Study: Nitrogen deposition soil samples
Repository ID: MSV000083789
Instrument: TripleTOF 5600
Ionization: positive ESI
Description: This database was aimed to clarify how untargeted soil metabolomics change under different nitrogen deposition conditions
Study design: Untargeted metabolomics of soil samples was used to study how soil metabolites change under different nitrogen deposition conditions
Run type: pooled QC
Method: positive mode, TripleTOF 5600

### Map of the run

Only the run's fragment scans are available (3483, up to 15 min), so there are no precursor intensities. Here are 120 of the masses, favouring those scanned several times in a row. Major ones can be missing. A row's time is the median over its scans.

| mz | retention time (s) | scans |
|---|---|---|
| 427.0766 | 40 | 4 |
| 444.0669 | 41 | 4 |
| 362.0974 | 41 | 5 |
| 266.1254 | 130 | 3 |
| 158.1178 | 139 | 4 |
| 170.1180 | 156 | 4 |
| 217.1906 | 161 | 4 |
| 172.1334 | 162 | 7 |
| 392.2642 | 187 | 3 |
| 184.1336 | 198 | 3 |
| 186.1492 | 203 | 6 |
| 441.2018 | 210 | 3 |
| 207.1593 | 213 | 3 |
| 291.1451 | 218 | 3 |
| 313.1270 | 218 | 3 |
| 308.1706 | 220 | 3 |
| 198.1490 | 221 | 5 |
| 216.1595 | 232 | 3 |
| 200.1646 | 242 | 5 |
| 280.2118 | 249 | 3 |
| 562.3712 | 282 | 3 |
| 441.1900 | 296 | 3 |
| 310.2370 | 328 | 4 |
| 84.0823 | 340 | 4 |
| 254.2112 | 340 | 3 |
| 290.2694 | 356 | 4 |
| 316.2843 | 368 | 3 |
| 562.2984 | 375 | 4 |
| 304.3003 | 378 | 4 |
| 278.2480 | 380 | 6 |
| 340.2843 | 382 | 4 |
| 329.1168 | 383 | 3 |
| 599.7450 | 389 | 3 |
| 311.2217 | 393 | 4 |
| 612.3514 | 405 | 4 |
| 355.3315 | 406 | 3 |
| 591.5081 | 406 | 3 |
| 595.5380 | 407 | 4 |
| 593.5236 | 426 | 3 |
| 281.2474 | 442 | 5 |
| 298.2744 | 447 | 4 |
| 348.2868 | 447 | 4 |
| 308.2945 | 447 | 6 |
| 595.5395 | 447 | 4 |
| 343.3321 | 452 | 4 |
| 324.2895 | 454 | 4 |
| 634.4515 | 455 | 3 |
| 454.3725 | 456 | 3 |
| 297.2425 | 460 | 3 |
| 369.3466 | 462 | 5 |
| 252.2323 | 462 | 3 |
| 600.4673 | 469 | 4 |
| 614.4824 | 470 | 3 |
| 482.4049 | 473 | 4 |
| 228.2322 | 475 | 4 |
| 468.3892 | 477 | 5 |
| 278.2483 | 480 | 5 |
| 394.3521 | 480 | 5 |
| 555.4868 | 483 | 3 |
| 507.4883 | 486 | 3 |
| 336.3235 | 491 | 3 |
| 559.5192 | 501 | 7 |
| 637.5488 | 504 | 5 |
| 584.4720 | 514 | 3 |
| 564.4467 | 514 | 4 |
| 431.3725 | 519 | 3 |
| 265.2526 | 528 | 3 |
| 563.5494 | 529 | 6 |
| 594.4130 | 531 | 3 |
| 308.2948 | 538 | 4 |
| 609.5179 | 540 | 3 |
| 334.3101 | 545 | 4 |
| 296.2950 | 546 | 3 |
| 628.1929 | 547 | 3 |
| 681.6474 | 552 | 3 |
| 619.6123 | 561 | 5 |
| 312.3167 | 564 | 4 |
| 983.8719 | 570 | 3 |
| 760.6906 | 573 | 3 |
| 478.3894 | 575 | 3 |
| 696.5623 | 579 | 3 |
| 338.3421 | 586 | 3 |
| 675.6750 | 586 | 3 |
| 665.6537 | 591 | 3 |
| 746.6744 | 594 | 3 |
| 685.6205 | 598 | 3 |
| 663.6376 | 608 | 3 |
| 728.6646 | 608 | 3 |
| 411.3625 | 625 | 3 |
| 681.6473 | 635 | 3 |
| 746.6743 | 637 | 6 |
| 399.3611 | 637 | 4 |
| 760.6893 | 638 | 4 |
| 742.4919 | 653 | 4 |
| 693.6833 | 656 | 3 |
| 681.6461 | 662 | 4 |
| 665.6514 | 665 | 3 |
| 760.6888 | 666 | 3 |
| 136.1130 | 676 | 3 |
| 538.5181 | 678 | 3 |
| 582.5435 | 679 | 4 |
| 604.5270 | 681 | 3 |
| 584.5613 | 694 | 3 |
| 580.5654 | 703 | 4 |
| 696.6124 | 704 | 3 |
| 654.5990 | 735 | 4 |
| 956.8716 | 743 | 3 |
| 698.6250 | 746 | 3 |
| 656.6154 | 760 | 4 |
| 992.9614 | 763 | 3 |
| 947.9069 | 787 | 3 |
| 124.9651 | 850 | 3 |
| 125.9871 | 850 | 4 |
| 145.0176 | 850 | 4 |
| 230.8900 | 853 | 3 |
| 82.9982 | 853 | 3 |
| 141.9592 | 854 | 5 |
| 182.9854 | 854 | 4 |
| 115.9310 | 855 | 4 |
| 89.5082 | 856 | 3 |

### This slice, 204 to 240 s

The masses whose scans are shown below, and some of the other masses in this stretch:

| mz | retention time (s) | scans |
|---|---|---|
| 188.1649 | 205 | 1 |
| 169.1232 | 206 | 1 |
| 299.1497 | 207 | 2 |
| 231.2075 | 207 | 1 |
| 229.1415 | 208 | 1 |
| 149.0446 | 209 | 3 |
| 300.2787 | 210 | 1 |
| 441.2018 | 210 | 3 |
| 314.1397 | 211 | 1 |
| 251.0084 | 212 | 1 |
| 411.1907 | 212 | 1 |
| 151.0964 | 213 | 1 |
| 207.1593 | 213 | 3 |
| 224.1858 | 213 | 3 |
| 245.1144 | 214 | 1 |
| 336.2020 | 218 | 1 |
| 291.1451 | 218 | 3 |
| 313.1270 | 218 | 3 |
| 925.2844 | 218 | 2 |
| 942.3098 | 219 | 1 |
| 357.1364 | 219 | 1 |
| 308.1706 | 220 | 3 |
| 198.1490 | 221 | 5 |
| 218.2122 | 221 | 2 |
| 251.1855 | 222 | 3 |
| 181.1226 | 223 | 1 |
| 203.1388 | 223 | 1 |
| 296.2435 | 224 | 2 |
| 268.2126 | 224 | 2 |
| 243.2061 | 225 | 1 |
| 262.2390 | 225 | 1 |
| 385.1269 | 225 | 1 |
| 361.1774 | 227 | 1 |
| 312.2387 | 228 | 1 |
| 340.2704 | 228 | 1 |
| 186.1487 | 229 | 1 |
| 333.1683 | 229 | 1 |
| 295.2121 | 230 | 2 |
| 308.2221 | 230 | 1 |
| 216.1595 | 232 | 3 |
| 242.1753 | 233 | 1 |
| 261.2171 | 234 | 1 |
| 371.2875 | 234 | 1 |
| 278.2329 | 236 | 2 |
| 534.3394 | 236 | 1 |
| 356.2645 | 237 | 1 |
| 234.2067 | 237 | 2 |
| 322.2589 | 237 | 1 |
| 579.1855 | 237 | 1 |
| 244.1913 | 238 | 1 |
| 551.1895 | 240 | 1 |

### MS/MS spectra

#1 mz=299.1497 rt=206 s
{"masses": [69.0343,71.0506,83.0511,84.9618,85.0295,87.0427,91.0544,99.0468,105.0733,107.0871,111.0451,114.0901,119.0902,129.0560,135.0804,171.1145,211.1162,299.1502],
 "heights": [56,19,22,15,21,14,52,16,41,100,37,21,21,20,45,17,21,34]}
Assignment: Likely formula C15H22O6 ([M+H]+, ion C15H23O6+).
Ranked candidates for C15H22O6 [M+H]+:
- 0.17 Cc1ccc(C2OC(CO)C(O)C(C(O)CO)O2)cc1C
- 0.04 Cc1ccc(C2OCC(O)C(C(O)C(O)CO)O2)cc1C
- 0.79 something else
Peak formulas, by exact mass:
- 69.0343 C4H5O+
- 71.0506 C4H7O+
- 83.0511 C5H7O+
- 85.0295 C4H5O2+
- 87.0427 C4H7O2+
- 91.0544 C7H7+
- 107.0871 C8H11+
- 111.0451 C6H7O2+
- 129.0560 C6H9O3+
- 135.0804 C9H11O+
- 211.1162 C8H19O6+ loss of C7H4
- 299.1502 C15H23O6+ (precursor)

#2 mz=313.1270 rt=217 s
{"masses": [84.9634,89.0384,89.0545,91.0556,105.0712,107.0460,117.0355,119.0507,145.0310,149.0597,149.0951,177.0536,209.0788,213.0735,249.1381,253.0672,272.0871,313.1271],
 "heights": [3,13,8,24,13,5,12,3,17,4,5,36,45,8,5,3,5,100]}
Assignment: Tentative composition C13H22NaO7+.
Ranked candidates for C13H22O7 [M+Na]+:
- 0.45 COC(=O)CC(C)OC(=O)CC(C)OC(=O)CC(C)O
- 0.55 something else
Peak formulas, by exact mass:
- 89.0384 C7H5+
- 91.0556 C7H7+
- 105.0712 C8H9+
- 107.0460 C5H8NaO+
- 117.0355 C8H5O+
- 119.0507 C8H7O+
- 149.0597 C9H9O2+
- 209.0788 C9H14NaO4+
- 213.0735 C8H14NaO5+
- 253.0672 C10H14NaO6+ loss of C3H8O
- 313.1271 C13H22NaO7+ (precursor)

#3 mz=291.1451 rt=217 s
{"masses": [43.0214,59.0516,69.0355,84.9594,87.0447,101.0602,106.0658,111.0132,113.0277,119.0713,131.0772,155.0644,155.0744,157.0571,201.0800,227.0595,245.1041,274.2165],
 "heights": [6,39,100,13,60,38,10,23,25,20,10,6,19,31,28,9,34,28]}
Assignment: Tentatively COC(=O)CC(C)OC(=O)CC(C)OC(=O)CC(C)O or a related isomer (C13H22O7, [M+H]+).
Ranked candidates for C13H22O7 [M+H]+:
- 0.34 COC(=O)CC(C)OC(=O)CC(C)OC(=O)CC(C)O
- 0.66 something else
Peak formulas, by exact mass:
- 69.0355 C4H5O+
- 87.0447 C4H7O2+
- 101.0602 C5H9O2+
- 119.0713 C5H11O3+
- 245.1041 C11H17O6+ loss of C2H6O

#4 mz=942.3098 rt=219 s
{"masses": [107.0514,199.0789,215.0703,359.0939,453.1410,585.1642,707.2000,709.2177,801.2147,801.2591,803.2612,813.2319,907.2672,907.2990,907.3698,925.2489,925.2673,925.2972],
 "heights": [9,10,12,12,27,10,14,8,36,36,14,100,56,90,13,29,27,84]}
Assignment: The ion is C56H48NO13+. Class: 2-arylbenzofuran flavonoids. A better scan would help confirm this.
Peak formulas, by exact mass:
- 215.0703 C13H11O3+
- 359.0939 C22H15O5+
- 453.1410 C21H25O11+
- 585.1642 C29H29O13+
- 803.2612 C53H39O8+
- 813.2319 C50H37O11+
- 925.2972 C56H45O13+ loss of NH3

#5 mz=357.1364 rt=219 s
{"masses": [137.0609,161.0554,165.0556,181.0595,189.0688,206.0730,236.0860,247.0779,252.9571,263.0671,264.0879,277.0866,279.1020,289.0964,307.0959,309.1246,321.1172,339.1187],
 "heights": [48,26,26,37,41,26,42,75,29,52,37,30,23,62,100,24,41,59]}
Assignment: Tentative composition C20H21O6+. A better scan would help confirm this.

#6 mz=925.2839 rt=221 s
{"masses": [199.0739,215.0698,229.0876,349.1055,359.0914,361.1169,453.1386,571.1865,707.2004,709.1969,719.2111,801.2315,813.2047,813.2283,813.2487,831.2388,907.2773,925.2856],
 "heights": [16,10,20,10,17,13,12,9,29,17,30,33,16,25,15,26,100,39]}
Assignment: Likely formula C56H44O13 ([M+H]+, ion C56H45O13+). Class: 2-arylbenzofuran flavonoids.
Ranked candidates for C56H44O13 [M+H]+:
- 0.38 Kobophenol A, Oc1ccc(C2Oc3cc(O)cc(C4c5c(cc(O)cc5C5C(c6ccc(O)cc6)OC(c6ccc(O)cc6)C5c5cc(O)cc(O)c5)OC4c4ccc(O)cc4)c3C2c2cc(O)cc(O)c2)cc1
- 0.07 Oc1ccc(C2Oc3cc(O)cc(C4C(c5ccc(O)cc5)OC(c5ccc(O)cc5)C4c4cc(O)cc5c4C(c4cc(O)cc(O)c4)C(c4ccc(O)cc4)O5)c3C2c2cc(O)cc(O)c2)cc1
- 0.55 something else
Peak formulas, by exact mass:
- 199.0739 C13H11O2+
- 215.0698 C13H11O3+
- 229.0876 C14H13O3+
- 359.0914 C22H15O5+
- 361.1169 C15H21O10+
- 709.1969 C39H33O13+
- 801.2315 C49H37O11+
- 813.2283 C50H37O11+
- 831.2388 C50H39O12+ loss of C6H6O
- 907.2773 C56H43O12+ loss of H2O
- 925.2856 C56H45O13+ (precursor)

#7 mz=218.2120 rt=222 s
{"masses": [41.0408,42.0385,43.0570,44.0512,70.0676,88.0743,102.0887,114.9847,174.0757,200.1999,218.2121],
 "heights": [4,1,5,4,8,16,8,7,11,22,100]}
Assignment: The ion is C12H28NO2+.

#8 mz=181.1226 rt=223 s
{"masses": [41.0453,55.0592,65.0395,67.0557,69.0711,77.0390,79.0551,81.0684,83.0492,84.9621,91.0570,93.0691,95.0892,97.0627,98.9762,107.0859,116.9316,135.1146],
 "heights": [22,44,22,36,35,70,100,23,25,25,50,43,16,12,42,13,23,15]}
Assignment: Likely formula C11H16O2 ([M+H]+, ion C11H17O2+).
Peak formulas, by exact mass:
- 65.0395 C5H5+
- 67.0557 C5H7+
- 69.0711 C5H9+
- 77.0390 C6H5+
- 79.0551 C6H7+
- 81.0684 C6H9+
- 83.0492 C5H7O+ loss of C6H10O
- 93.0691 C7H9+ loss of C4H8O2
- 107.0859 C8H11+ loss of C3H6O2

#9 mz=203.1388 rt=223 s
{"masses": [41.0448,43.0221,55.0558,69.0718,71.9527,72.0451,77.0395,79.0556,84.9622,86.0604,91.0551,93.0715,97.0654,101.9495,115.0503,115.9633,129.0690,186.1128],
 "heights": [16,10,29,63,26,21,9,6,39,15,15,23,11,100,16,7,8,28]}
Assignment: Tentative composition C9H19N2O3+. This spectrum alone may not be enough to confirm it.
Peak formulas, by exact mass:
- 55.0558 C4H7+
- 69.0718 C5H9+
- 72.0451 C3H6NO+
- 77.0395 C6H5+
- 79.0556 C6H7+
- 86.0604 C4H8NO+
- 91.0551 C7H7+
- 93.0715 C7H9+
- 97.0654 C6H9O+
- 115.0503 C4H7N2O2+ loss of C5H12O
- 186.1128 C9H16NO3+ loss of NH3

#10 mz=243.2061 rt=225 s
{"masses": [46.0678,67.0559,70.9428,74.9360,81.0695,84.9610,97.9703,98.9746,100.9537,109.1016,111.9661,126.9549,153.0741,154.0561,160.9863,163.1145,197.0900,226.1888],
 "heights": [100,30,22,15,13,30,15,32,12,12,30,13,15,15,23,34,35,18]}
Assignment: Fragments with one fitting formula: 67.0559 C5H7+. No confident formula. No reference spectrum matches.

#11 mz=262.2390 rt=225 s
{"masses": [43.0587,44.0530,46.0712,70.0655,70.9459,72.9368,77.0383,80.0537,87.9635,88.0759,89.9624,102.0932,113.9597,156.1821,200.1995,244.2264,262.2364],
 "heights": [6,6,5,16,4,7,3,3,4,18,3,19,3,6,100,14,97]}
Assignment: [M+H]+ of C14H31NO3; best candidate, uncertain: 2-[2-(2-hydroxyethoxy)ethyl-octylamino]ethanol, CCCCCCCCN(CCO)CCOCCO. Class: Organonitrogen compounds.
Ranked candidates for C14H31NO3 [M+H]+:
- 0.68 2-[2-(2-hydroxyethoxy)ethyl-octylamino]ethanol, CCCCCCCCN(CCO)CCOCCO
- 0.32 something else
Peak formulas, by exact mass:
- 70.0655 C4H8N+
- 88.0759 C4H10NO+
- 102.0932 C5H12NO+
- 200.1995 C12H26NO+ loss of C2H6O2
- 244.2264 C14H30NO2+ loss of H2O
- 262.2364 C14H32NO3+ (precursor)

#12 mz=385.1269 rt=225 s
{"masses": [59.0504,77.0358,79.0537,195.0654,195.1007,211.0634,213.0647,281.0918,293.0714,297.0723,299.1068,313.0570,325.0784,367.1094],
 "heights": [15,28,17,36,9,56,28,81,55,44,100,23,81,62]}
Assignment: Tentative composition C21H21O7+. A better scan would help confirm this.

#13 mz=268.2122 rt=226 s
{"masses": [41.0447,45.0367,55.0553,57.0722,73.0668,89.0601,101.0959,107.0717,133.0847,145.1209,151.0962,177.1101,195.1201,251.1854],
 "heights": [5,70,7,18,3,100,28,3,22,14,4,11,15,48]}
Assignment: [M+NH4]+ of C12H26O5, probably Tetraethyleneglycol monobutyl ether, CCCCOCCOCCOCCOCCO. Class: Organooxygen compounds.
Ranked candidates for C12H26O5 [M+NH4]+:
- 0.88 Tetraethyleneglycol monobutyl ether, CCCCOCCOCCOCCOCCO
- 0.12 something else
Peak formulas, by exact mass:
- 55.0553 C4H7+
- 89.0601 C4H9O2+ from *CCOCCO
- 101.0959 C6H13O+ from *CCOCCCC
- 133.0847 C6H13O3+ from *CCOCCOCCO
- 145.1209 C8H17O2+ from *CCOCCOCCCC
- 251.1854 C12H27O5+ loss of NH3

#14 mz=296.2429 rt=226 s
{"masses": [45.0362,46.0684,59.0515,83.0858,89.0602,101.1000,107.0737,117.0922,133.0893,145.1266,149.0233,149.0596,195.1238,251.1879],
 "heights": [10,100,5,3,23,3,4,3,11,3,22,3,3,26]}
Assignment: Losses from the precursor: C2H7N to 251.1879. Fragments with one fitting formula: 89.0602 C4H9O2+. Possible markers: 89.0602 (polyethylene glycol unit). No confident formula. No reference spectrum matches.

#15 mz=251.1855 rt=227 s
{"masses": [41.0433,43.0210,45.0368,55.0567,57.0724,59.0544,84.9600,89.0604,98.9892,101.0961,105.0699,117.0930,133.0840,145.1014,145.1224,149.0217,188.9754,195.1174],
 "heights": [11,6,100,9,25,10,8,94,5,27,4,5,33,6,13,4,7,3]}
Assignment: Appears at about the same time as scan 13, and together they fit one molecule, C12H26O5, as [M+NH4]+ there and [M+H]+ here. That would make the ion C12H27O5+.

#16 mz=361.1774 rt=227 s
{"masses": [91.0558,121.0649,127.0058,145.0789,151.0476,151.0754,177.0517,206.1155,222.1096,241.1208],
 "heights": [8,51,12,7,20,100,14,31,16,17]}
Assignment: Tentative composition C19H25N2O5+. A better scan would help confirm this.
Peak formulas, by exact mass:
- 91.0558 C7H7+
- 121.0649 C8H9O+
- 151.0754 C9H11O2+
- 177.0517 C5H9N2O5+

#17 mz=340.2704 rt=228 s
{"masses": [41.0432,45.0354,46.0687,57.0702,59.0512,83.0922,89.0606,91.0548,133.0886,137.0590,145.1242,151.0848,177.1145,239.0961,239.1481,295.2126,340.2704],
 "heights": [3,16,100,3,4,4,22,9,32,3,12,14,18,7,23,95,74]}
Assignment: Losses from the precursor: C2H7N to 295.2126. Fragments with one fitting formula: 89.0606 C4H9O2+, 45.0354 C2H5O+. Possible markers: 89.0606 (polyethylene glycol unit). No confident formula. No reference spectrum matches.

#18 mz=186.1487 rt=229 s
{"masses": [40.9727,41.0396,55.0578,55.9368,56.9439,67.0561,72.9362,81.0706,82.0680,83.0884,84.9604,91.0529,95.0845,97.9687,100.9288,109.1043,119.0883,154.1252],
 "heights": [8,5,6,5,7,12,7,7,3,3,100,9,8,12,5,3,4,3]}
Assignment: Tentative composition C10H20NO2+. This ion alone may not settle the call. Much of the strong signal is not assigned to this ion.

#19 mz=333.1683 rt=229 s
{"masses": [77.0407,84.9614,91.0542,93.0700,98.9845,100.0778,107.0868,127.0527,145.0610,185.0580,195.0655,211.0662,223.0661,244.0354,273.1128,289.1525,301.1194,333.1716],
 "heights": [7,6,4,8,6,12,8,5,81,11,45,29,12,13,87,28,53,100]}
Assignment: Tentative composition C14H30KO6+. This ion alone may not settle the call.

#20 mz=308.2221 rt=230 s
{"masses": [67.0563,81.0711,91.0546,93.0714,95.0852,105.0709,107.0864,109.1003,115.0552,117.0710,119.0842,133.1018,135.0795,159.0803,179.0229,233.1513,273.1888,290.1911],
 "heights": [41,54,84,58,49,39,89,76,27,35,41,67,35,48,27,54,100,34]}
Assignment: Tentative composition C18H30NO3+.
Peak formulas, by exact mass:
- 67.0563 C5H7+
- 81.0711 C6H9+
- 91.0546 C7H7+
- 93.0714 C7H9+
- 95.0852 C7H11+
- 105.0709 C8H9+
- 107.0864 C8H11+
- 109.1003 C8H13+
- 115.0552 C9H7+
- 117.0710 C9H9+
- 119.0842 C9H11+
- 133.1018 C10H13+
- 135.0795 C9H11O+
- 159.0803 C11H11O+
- 273.1888 C18H25O2+ loss of H2O + NH3

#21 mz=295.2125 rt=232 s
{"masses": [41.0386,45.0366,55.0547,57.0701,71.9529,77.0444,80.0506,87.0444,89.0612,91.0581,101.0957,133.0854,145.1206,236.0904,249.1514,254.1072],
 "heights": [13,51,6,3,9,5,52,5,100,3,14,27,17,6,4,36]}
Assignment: [M+H]+ of C14H30O6; best candidate, uncertain: 2-[2-[2-[2-(2-butoxyethoxy)ethoxy]ethoxy]ethoxy]ethanol, CCCCOCCOCCOCCOCCOCCO.

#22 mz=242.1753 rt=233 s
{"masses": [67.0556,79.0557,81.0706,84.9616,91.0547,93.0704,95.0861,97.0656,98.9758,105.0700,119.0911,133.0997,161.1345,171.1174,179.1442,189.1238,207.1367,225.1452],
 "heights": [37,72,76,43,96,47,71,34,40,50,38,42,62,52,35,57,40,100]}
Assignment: The ion is C13H24NO3+.
Peak formulas, by exact mass:
- 67.0556 C5H7+
- 79.0557 C6H7+
- 81.0706 C6H9+
- 91.0547 C7H7+
- 93.0704 C7H9+
- 95.0861 C7H11+
- 97.0656 C6H9O+
- 105.0700 C8H9+
- 133.0997 C10H13+
- 161.1345 C12H17+
- 171.1174 C13H15+
- 179.1442 C12H19O+ loss of CH5NO2
- 207.1367 C13H19O2+ loss of H2O + NH3

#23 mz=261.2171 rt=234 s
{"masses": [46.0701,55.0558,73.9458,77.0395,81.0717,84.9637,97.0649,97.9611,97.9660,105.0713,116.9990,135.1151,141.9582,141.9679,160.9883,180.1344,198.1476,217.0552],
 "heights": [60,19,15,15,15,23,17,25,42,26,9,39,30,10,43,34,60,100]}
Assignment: Fragments with one fitting formula: 55.0558 C4H7+. No confident formula. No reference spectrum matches.

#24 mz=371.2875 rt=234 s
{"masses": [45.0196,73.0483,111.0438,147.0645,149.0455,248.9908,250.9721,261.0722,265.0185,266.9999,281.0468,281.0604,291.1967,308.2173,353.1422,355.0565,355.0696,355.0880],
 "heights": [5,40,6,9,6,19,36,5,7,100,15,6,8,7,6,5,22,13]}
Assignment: Reads as siloxane background ion.

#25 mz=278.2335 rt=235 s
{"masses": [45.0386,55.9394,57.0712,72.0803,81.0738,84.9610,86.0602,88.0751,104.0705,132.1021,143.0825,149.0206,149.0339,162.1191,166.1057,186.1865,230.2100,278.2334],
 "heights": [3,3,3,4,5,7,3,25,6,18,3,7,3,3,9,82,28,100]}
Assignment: Likely formula C14H31NO4 ([M+H]+, ion C14H32NO4+). Class: Organonitrogen compounds.
Ranked candidates for C14H31NO4 [M+H]+:
- 0.18 CCCCCCCC[N+]([O-])(CCO)CCOCCO (in silico)
- 0.04 3-[2,3-dihydroxypropyl(octyl)amino]propane-1,2-diol, CCCCCCCCN(CC(O)CO)CC(O)CO
- 0.78 something else
Peak formulas, by exact mass:
- 72.0803 C4H10N+
- 88.0751 C4H10NO+
- 104.0705 C4H10NO2+
- 132.1021 C6H14NO2+
- 186.1865 C11H24NO+ loss of C3H8O3
- 230.2100 C13H28NO2+ loss of CH4O2
- 278.2334 C14H32NO4+ (precursor)

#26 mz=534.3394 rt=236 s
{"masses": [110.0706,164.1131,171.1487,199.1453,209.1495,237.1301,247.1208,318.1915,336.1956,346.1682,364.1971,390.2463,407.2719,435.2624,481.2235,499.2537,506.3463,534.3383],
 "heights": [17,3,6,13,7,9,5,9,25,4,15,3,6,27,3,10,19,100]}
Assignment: Likely formula C26H43N7O5 ([M+H]+, ion C26H44N7O5+). A better scan would help confirm this.
Ranked candidates for C26H43N7O5 [M+H]+:
- 0.18 CC(C)C1NC(=O)C(Cc2cnc[nH]2)NC(=O)C(C(C)C)NC(=O)C(C(C)C)NC(=O)C(C(C)C)NC1=O (in silico)
- 0.82 something else
Peak formulas, by exact mass:
- 110.0706 C5H8N3+
- 171.1487 C9H19N2O+
- 199.1453 C10H19N2O2+
- 336.1956 C17H26N3O4+
- 346.1682 C19H24NO5+
- 364.1971 C17H26N5O4+
- 390.2463 C15H32N7O5+
- 435.2624 C22H35N4O5+ loss of C4H9N3
- 506.3463 C25H44N7O4+ loss of CO
- 534.3383 C26H44N7O5+ (precursor)

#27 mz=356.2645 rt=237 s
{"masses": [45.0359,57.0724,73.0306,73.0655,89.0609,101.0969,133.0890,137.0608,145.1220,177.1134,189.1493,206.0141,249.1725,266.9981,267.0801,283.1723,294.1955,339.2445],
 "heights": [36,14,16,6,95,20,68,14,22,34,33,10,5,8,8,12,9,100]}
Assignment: The ion is C16H38NO7+. Class: Organooxygen compounds.
Peak formulas, by exact mass:
- 73.0655 C4H9O+
- 89.0609 C4H9O2+
- 101.0969 C6H13O+
- 137.0608 C8H9O2+
- 145.1220 C8H17O2+
- 177.1134 C8H17O4+
- 189.1493 C10H21O3+
- 294.1955 C13H28NO6+

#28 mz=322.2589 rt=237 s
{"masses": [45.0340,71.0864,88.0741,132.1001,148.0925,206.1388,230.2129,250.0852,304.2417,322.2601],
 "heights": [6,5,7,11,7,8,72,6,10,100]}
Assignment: Fragments with one fitting formula: 88.0741 C4H10NO+, 71.0864 C5H11+, 45.0340 C2H5O+. Tentative formulas, best first: C16H36NO5+, score 0.35. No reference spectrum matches.

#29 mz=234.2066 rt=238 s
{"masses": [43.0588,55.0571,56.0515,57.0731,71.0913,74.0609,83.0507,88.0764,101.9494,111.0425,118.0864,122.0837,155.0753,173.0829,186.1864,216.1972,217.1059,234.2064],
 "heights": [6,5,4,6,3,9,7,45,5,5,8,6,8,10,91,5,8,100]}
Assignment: Likely formula C12H27NO3 ([M+H]+, ion C12H28NO3+).
Ranked candidates for C12H27NO3 [M+H]+:
- 0.48 N,N-bis(2-hydroxyethyl)octan-1-amine oxide, CCCCCCCC[N+]([O-])(CCO)CCO
- 0.52 something else
Peak formulas, by exact mass:
- 56.0515 C3H6N+
- 74.0609 C3H8NO+
- 83.0507 C5H7O+
- 88.0764 C4H10NO+
- 118.0864 C5H12NO2+
- 186.1864 C11H24NO+ loss of CH4O2
- 216.1972 C12H26NO2+ loss of H2O
- 234.2064 C12H28NO3+ (precursor)

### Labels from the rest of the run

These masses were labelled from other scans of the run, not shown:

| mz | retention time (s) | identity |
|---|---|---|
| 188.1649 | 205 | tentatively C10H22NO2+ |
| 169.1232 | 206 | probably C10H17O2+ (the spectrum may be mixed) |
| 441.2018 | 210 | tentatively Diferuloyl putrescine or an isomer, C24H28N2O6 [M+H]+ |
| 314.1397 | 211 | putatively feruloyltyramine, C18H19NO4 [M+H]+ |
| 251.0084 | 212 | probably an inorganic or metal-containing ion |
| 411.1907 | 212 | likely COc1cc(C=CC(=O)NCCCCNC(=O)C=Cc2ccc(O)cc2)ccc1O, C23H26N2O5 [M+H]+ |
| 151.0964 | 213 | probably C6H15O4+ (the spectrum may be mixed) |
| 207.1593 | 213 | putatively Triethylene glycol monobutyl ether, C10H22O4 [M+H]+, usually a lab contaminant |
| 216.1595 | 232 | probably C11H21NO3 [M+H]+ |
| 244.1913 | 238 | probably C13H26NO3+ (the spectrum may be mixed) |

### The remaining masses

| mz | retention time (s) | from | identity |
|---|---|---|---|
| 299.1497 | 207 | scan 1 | probably C15H22O6 [M+H]+ |
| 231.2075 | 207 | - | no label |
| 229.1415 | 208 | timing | probably [M+Na]+ of the molecule that gives 207.1593 (putatively Triethylene glycol monobutyl ether), usually a lab contaminant |
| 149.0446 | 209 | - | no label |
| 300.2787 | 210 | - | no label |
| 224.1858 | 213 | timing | probably [M+NH4]+ of the molecule that gives 207.1593 (putatively Triethylene glycol monobutyl ether), usually a lab contaminant |
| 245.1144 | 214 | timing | probably [M+K]+ of the molecule that gives 207.1593 (putatively Triethylene glycol monobutyl ether), usually a lab contaminant |
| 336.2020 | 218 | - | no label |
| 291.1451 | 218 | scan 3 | tentatively COC(=O)CC(C)OC(=O)CC(C)OC(=O)CC(C)O or an isomer, C13H22O7 [M+H]+ |
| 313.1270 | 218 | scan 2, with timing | probably [M+Na]+ of the molecule that gives 291.1451 (tentatively COC(=O)CC(C)OC(=O)CC(C)OC(=O)CC(C)O or an isomer) |
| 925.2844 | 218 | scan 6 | probably C56H44O13 [M+H]+ |
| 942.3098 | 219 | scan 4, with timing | probably [M+NH4]+ of the molecule that gives 925.2844 (C56H44O13) |
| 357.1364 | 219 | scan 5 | tentatively C20H21O6+ |
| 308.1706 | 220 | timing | probably [M+NH4]+ of the molecule that gives 291.1451 (tentatively COC(=O)CC(C)OC(=O)CC(C)OC(=O)CC(C)O or an isomer) |
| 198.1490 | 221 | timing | probably [M+NH4]+ of the molecule that gives 181.1226 (C11H16O2) |
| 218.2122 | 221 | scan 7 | probably C12H28NO2+ |
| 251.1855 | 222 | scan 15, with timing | probably [M+H]+ of the molecule that gives 268.2126 (likely Tetraethyleneglycol monobutyl ether), usually a lab contaminant |
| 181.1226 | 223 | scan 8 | probably C11H16O2 [M+H]+ |
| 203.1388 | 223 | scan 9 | tentatively C9H19N2O3+ |
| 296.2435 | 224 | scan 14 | no label |
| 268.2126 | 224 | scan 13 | likely Tetraethyleneglycol monobutyl ether, C12H26O5 [M+NH4]+, usually a lab contaminant |
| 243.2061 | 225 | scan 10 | no label |
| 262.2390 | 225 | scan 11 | tentatively 2-[2-(2-hydroxyethoxy)ethyl-octylamino]ethanol, C14H31NO3 [M+H]+, usually a lab contaminant |
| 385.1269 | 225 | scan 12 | tentatively C21H21O7+ |
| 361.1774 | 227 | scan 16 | tentatively C19H25N2O5+ |
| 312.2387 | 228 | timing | probably [M+NH4]+ of the molecule that gives 295.2121 (C14H30O6), usually a lab contaminant |
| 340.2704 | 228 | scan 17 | no label |
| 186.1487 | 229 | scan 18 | tentatively C10H20NO2+ (the spectrum may be mixed) |
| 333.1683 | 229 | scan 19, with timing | probably [M+K]+ of the molecule that gives 295.2121 (C14H30O6), usually a lab contaminant |
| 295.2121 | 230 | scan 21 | tentatively 2-[2-[2-[2-(2-butoxyethoxy)ethoxy]ethoxy]ethoxy]ethanol, C14H30O6 [M+H]+, usually a lab contaminant |
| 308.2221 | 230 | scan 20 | tentatively C18H30NO3+ |
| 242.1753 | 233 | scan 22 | C13H24NO3+ |
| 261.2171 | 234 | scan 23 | no label |
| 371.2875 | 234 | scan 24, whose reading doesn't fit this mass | no label |
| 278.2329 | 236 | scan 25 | probably C14H31NO4 [M+H]+ |
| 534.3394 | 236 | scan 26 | probably C26H43N7O5 [M+H]+ |
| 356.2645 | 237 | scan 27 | C16H38NO7+ |
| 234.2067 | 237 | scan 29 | probably C12H27NO3 [M+H]+ |
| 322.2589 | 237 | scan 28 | no label |
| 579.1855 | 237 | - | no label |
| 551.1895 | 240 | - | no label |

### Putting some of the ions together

- At 213 s, 4 masses probably come from one molecule, putatively Triethylene glycol monobutyl ether (C10H22O4), usually a lab contaminant: 207.1593 [M+H]+, 229.1415 [M+Na]+, 224.1858 [M+NH4]+ and 245.1144 [M+K]+.
- At 218 s, 3 masses probably come from one molecule, tentatively COC(=O)CC(C)OC(=O)CC(C)OC(=O)CC(C)O or an isomer (C13H22O7): 291.1451 [M+H]+, 313.1270 [M+Na]+ and 308.1706 [M+NH4]+.
- At 218 s, 2 masses probably come from one molecule, C56H44O13: 925.2844 [M+H]+ and 942.3098 [M+NH4]+.
- At 223 s, 2 masses probably come from one molecule, C11H16O2: 181.1226 [M+H]+ and 198.1490 [M+NH4]+.
- At 224 s, 2 masses probably come from one molecule, likely Tetraethyleneglycol monobutyl ether (C12H26O5), usually a lab contaminant: 268.2126 [M+NH4]+ and 251.1855 [M+H]+.
- At 230 s, 3 masses probably come from one molecule, tentatively 2-[2-[2-[2-(2-butoxyethoxy)ethoxy]ethoxy]ethoxy]ethanol (C14H30O6), usually a lab contaminant: 295.2121 [M+H]+, 312.2387 [M+NH4]+ and 333.1683 [M+K]+.